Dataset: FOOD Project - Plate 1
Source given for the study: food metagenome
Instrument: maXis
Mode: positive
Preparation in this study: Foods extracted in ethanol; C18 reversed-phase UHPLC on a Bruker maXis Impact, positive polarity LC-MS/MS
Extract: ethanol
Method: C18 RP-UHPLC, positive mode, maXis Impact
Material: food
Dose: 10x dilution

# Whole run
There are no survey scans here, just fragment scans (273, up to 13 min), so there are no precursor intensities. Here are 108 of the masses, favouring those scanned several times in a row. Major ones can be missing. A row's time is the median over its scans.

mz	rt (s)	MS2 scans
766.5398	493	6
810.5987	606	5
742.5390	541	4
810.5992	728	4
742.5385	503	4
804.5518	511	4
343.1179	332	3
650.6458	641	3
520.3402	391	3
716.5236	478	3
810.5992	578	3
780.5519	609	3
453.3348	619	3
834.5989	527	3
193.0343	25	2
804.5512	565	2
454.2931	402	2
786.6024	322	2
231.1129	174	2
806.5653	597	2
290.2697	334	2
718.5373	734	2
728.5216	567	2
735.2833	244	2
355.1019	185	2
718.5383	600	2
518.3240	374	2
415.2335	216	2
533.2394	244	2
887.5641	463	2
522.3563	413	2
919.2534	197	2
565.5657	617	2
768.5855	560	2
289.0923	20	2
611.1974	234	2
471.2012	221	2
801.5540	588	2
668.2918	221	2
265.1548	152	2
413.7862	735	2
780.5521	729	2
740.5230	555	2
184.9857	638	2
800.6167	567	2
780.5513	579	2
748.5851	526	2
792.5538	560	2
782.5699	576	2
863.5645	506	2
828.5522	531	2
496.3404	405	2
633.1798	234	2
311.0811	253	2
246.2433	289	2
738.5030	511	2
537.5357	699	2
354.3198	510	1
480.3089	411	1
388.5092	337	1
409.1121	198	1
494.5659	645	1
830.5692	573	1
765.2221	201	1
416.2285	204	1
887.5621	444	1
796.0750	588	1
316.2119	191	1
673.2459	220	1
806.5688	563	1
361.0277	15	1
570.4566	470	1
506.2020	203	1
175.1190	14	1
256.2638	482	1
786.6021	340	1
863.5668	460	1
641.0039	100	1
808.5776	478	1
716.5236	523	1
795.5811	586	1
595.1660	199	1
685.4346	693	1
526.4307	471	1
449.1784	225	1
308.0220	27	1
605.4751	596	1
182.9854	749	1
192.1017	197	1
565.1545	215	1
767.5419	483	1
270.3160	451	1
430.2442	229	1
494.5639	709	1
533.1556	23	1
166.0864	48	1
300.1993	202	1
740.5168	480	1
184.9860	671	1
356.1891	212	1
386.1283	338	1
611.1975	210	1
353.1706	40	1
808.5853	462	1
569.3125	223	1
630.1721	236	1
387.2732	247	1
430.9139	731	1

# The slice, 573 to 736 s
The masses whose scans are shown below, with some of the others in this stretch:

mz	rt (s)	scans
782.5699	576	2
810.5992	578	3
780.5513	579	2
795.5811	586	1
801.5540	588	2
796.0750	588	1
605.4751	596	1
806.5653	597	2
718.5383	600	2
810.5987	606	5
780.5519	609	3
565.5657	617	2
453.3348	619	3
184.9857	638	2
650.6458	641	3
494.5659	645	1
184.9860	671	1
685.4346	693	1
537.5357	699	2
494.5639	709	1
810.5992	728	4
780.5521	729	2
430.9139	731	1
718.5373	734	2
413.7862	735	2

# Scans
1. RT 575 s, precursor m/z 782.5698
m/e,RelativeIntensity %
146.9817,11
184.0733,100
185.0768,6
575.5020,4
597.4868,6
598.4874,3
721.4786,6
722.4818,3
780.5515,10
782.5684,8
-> Tentative composition C44H81NO8P+. Estimated probability 0.70. Likely class: Glycerophospholipids.

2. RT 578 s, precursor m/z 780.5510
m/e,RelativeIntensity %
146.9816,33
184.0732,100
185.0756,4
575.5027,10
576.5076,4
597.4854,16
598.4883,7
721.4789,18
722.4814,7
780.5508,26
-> Tentative composition C42H80NNaO8P+. Estimated probability 0.62. Likely class: Glycerophospholipids.
Peak assignments:
  780.5508 = precursor
  721.4789 = C39H71NaO8P+ (loss of C3H9N)
  146.9816 = C2H5NaO4P+

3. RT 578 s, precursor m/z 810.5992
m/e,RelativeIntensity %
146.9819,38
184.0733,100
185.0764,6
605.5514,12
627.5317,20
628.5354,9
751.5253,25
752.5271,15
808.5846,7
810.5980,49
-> The ion is C44H86NNaO8P+. Estimated probability 0.95. Likely class: Glycerophospholipids.
Peak assignments:
  810.5980 = precursor
  751.5253 = C41H77NaO8P+ (loss of C3H9N)
  605.5514 = C39H73O4+
  146.9819 = C2H5NaO4P+

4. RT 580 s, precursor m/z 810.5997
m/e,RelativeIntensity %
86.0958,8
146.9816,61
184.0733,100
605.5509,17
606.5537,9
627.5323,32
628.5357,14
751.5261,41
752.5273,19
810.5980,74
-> The ion is C44H86NNaO8P+. Estimated probability 0.95. Likely class: Glycerophospholipids.
Peak assignments:
  810.5980 = precursor
  751.5261 = C41H77NaO8P+ (loss of C3H9N)
  605.5509 = C39H73O4+
  146.9816 = C2H5NaO4P+
  86.0958 = C5H12N+

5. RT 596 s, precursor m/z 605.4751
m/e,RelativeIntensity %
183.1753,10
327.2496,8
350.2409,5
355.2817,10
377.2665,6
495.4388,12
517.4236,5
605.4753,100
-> Tentative composition C35H66NaO6+.
Peak assignments:
  605.4753 = precursor
  377.2665 = C21H38NaO4+
  355.2817 = C19H40NaO4+
  327.2496 = C17H36NaO4+

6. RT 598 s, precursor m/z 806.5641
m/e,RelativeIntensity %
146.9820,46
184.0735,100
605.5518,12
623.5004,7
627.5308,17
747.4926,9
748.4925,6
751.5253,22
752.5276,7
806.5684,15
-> Tentative composition C44H82NNaO8P+. A better scan would help confirm this. Estimated probability 0.65.
Peak assignments:
  806.5684 = precursor
  747.4926 = C41H73NaO8P+ (loss of C3H9N)
  627.5308 = C39H72NaO4+
  146.9820 = C2H5NaO4P+

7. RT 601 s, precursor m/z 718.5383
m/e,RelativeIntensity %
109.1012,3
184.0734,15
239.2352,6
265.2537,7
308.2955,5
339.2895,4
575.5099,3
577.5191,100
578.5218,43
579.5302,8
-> The ion is C39H77NO8P+. Estimated probability 1.00. Likely class: Glycerophospholipids.
Peak assignments:
  577.5191 = C37H69O4+
  339.2895 = C21H39O3+
  308.2955 = C20H38NO+

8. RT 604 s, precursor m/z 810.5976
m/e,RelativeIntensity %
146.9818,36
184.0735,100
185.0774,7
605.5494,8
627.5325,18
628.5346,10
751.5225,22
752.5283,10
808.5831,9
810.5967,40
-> The ion is C44H86NNaO8P+. Estimated probability 0.95. Likely class: Glycerophospholipids.
Peak assignments:
  810.5967 = precursor
  751.5225 = C41H77NaO8P+ (loss of C3H9N)
  146.9818 = C2H5NaO4P+

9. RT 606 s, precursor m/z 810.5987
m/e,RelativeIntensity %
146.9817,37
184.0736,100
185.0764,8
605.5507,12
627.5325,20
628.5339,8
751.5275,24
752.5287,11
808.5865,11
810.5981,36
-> The ion is C44H86NNaO8P+. Estimated probability 0.95. Likely class: Glycerophospholipids.
Peak assignments:
  810.5981 = precursor
  605.5507 = C39H73O4+
  146.9817 = C2H5NaO4P+

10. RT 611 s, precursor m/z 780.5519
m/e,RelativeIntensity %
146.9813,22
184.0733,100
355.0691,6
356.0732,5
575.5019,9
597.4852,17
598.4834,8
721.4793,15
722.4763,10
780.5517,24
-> Tentative composition C42H80NNaO8P+. Estimated probability 0.62. Likely class: Glycerophospholipids.
Peak assignments:
  780.5517 = precursor
  721.4793 = C39H71NaO8P+ (loss of C3H9N)
  146.9813 = C2H5NaO4P+

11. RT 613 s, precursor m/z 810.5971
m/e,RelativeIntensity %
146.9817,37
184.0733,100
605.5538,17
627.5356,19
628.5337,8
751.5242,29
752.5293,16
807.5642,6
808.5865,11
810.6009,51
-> The ion is C44H86NNaO8P+. Estimated probability 0.95. Likely class: Glycerophospholipids.
Peak assignments:
  810.6009 = precursor
  751.5242 = C41H77NaO8P+ (loss of C3H9N)
  627.5356 = C41H71O4+
  605.5538 = C42H71NO+•
  146.9817 = C2H5NaO4P+

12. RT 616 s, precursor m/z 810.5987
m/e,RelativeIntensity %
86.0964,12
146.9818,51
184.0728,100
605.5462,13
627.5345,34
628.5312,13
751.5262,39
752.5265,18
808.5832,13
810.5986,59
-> The ion is C44H86NNaO8P+. Estimated probability 0.95. Likely class: Glycerophospholipids.
Peak assignments:
  810.5986 = precursor
  751.5262 = C41H77NaO8P+ (loss of C3H9N)
  627.5345 = C41H71O4+
  605.5462 = C37H74NaO4+
  146.9818 = C2H5NaO4P+
  86.0964 = C5H12N+

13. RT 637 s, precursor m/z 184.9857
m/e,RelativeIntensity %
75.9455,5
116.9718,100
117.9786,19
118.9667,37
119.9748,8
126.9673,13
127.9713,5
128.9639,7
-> Reads as inorganic or metal-containing ion. Estimated probability 0.80.

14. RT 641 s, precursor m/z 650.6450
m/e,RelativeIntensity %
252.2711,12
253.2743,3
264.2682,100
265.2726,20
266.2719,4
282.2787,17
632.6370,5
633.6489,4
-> Fragments are those of a ceramide. Mass fits Cer 18:1;O2/24:0, C42H83NO3, as [M+H]+. Double-bond positions are not determined.
Peak assignments:
  282.2787 = C18H36NO+
  264.2682 = C18H34N+

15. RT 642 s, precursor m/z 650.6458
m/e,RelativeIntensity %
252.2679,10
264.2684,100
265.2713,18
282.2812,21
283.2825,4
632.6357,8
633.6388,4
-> Level 3: C42H83NO3 | [M+H]+ | Cer 18:1;O2/24:0 or isomer. Double-bond positions are not determined. (ceramide).
Peak assignments:
  632.6357 = C42H82NO2+ (loss of H2O)
  264.2684 = C18H34N+
  252.2679 = C17H34N+

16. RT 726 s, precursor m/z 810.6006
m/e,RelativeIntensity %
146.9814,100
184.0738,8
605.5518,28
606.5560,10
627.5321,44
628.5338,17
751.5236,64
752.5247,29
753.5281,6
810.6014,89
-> The ion is C44H86NNaO8P+. Estimated probability 0.94. Likely class: Glycerophospholipids.
Peak assignments:
  810.6014 = precursor
  751.5236 = C41H77NaO8P+ (loss of C3H9N)
  146.9814 = C2H5NaO4P+

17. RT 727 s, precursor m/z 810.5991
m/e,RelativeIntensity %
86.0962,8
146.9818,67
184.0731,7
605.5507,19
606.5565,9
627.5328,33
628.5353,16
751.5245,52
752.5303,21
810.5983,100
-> The ion is C44H86NNaO8P+. Estimated probability 0.94. Likely class: Glycerophospholipids.
Peak assignments:
  810.5983 = precursor
  751.5245 = C41H77NaO8P+ (loss of C3H9N)
  605.5507 = C39H73O4+
  146.9818 = C2H5NaO4P+
  86.0962 = C5H12N+

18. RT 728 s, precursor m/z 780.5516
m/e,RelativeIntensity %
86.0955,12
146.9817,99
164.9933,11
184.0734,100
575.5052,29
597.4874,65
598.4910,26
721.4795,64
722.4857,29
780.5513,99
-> The ion is C42H80NNaO8P+. Estimated probability 0.98. Likely class: Glycerophospholipids.
Peak assignments:
  780.5513 = precursor
  721.4795 = C39H71NaO8P+ (loss of C3H9N)
  597.4874 = C39H65O4+
  146.9817 = C2H5NaO4P+
  86.0955 = C5H12N+

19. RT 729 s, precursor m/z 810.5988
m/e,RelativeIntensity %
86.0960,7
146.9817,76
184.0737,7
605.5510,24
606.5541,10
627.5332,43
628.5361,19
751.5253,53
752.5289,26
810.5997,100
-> The ion is C44H86NNaO8P+. Estimated probability 0.94. Likely class: Glycerophospholipids.
Peak assignments:
  810.5997 = precursor
  751.5253 = C41H77NaO8P+ (loss of C3H9N)
  605.5510 = C39H73O4+
  146.9817 = C2H5NaO4P+
  86.0960 = C5H12N+

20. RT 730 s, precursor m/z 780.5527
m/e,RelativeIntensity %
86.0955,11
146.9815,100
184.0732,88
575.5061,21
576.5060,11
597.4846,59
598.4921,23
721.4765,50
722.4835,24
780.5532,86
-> C42H80NNaO8P+; most likely C42H80NO8P as [M+Na]+. No structure assigned. Estimated probability 0.73. Likely class: Glycerophospholipids.
Peak assignments:
  780.5532 = precursor
  722.4835 = C39H72NaO8P+•
  721.4765 = C39H71NaO8P+ (loss of C3H9N)
  598.4921 = C33H70NNaO4P+
  575.5061 = C40H65NO+•
  146.9815 = C2H5NaO4P+
  86.0955 = C5H12N+

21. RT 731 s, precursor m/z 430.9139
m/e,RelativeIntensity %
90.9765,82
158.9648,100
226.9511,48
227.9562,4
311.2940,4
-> Reads as salt cluster ion. Estimated probability 0.84.

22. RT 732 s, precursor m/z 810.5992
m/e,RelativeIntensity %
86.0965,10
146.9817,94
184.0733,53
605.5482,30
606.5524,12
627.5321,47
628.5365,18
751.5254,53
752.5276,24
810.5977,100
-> The ion is C44H86NNaO8P+. Estimated probability 0.95. Likely class: Glycerophospholipids.
Peak assignments:
  810.5977 = precursor
  751.5254 = C41H77NaO8P+ (loss of C3H9N)
  146.9817 = C2H5NaO4P+
  86.0965 = C5H12N+

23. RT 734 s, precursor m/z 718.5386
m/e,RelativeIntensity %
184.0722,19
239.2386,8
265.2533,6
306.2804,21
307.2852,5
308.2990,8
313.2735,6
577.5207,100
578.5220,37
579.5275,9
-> The ion is C39H77NO8P+. Estimated probability 0.98. Likely class: Glycerophospholipids.
Peak assignments:
  577.5207 = C37H69O4+
  313.2735 = C19H37O3+
  265.2533 = C18H33O+

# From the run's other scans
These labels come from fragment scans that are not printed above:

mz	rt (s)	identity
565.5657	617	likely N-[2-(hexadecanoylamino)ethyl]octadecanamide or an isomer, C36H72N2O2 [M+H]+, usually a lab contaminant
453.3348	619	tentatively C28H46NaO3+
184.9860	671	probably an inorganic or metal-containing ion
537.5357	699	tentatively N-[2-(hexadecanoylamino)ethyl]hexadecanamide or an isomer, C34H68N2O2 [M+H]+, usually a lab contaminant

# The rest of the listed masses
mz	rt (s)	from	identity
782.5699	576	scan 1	tentatively C44H81NO8P+
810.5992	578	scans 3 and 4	C44H86NNaO8P+
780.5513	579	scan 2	tentatively C42H80NNaO8P+
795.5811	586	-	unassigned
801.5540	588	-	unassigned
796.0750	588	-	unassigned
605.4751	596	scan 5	tentatively C35H66NaO6+
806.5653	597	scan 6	tentatively C44H82NNaO8P+
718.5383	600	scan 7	C39H77NO8P+
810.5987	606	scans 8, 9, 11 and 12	C44H86NNaO8P+
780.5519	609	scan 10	tentatively C42H80NNaO8P+
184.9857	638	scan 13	probably an inorganic or metal-containing ion
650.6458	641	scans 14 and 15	Cer 18:1;O2/24:0, C42H83NO3 [M+H]+
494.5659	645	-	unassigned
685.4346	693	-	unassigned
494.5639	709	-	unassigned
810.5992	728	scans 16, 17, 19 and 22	C44H86NNaO8P+
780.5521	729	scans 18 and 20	probably C42H80NO8P [M+Na]+
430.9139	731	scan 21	probably a salt cluster ion
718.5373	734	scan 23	C39H77NO8P+
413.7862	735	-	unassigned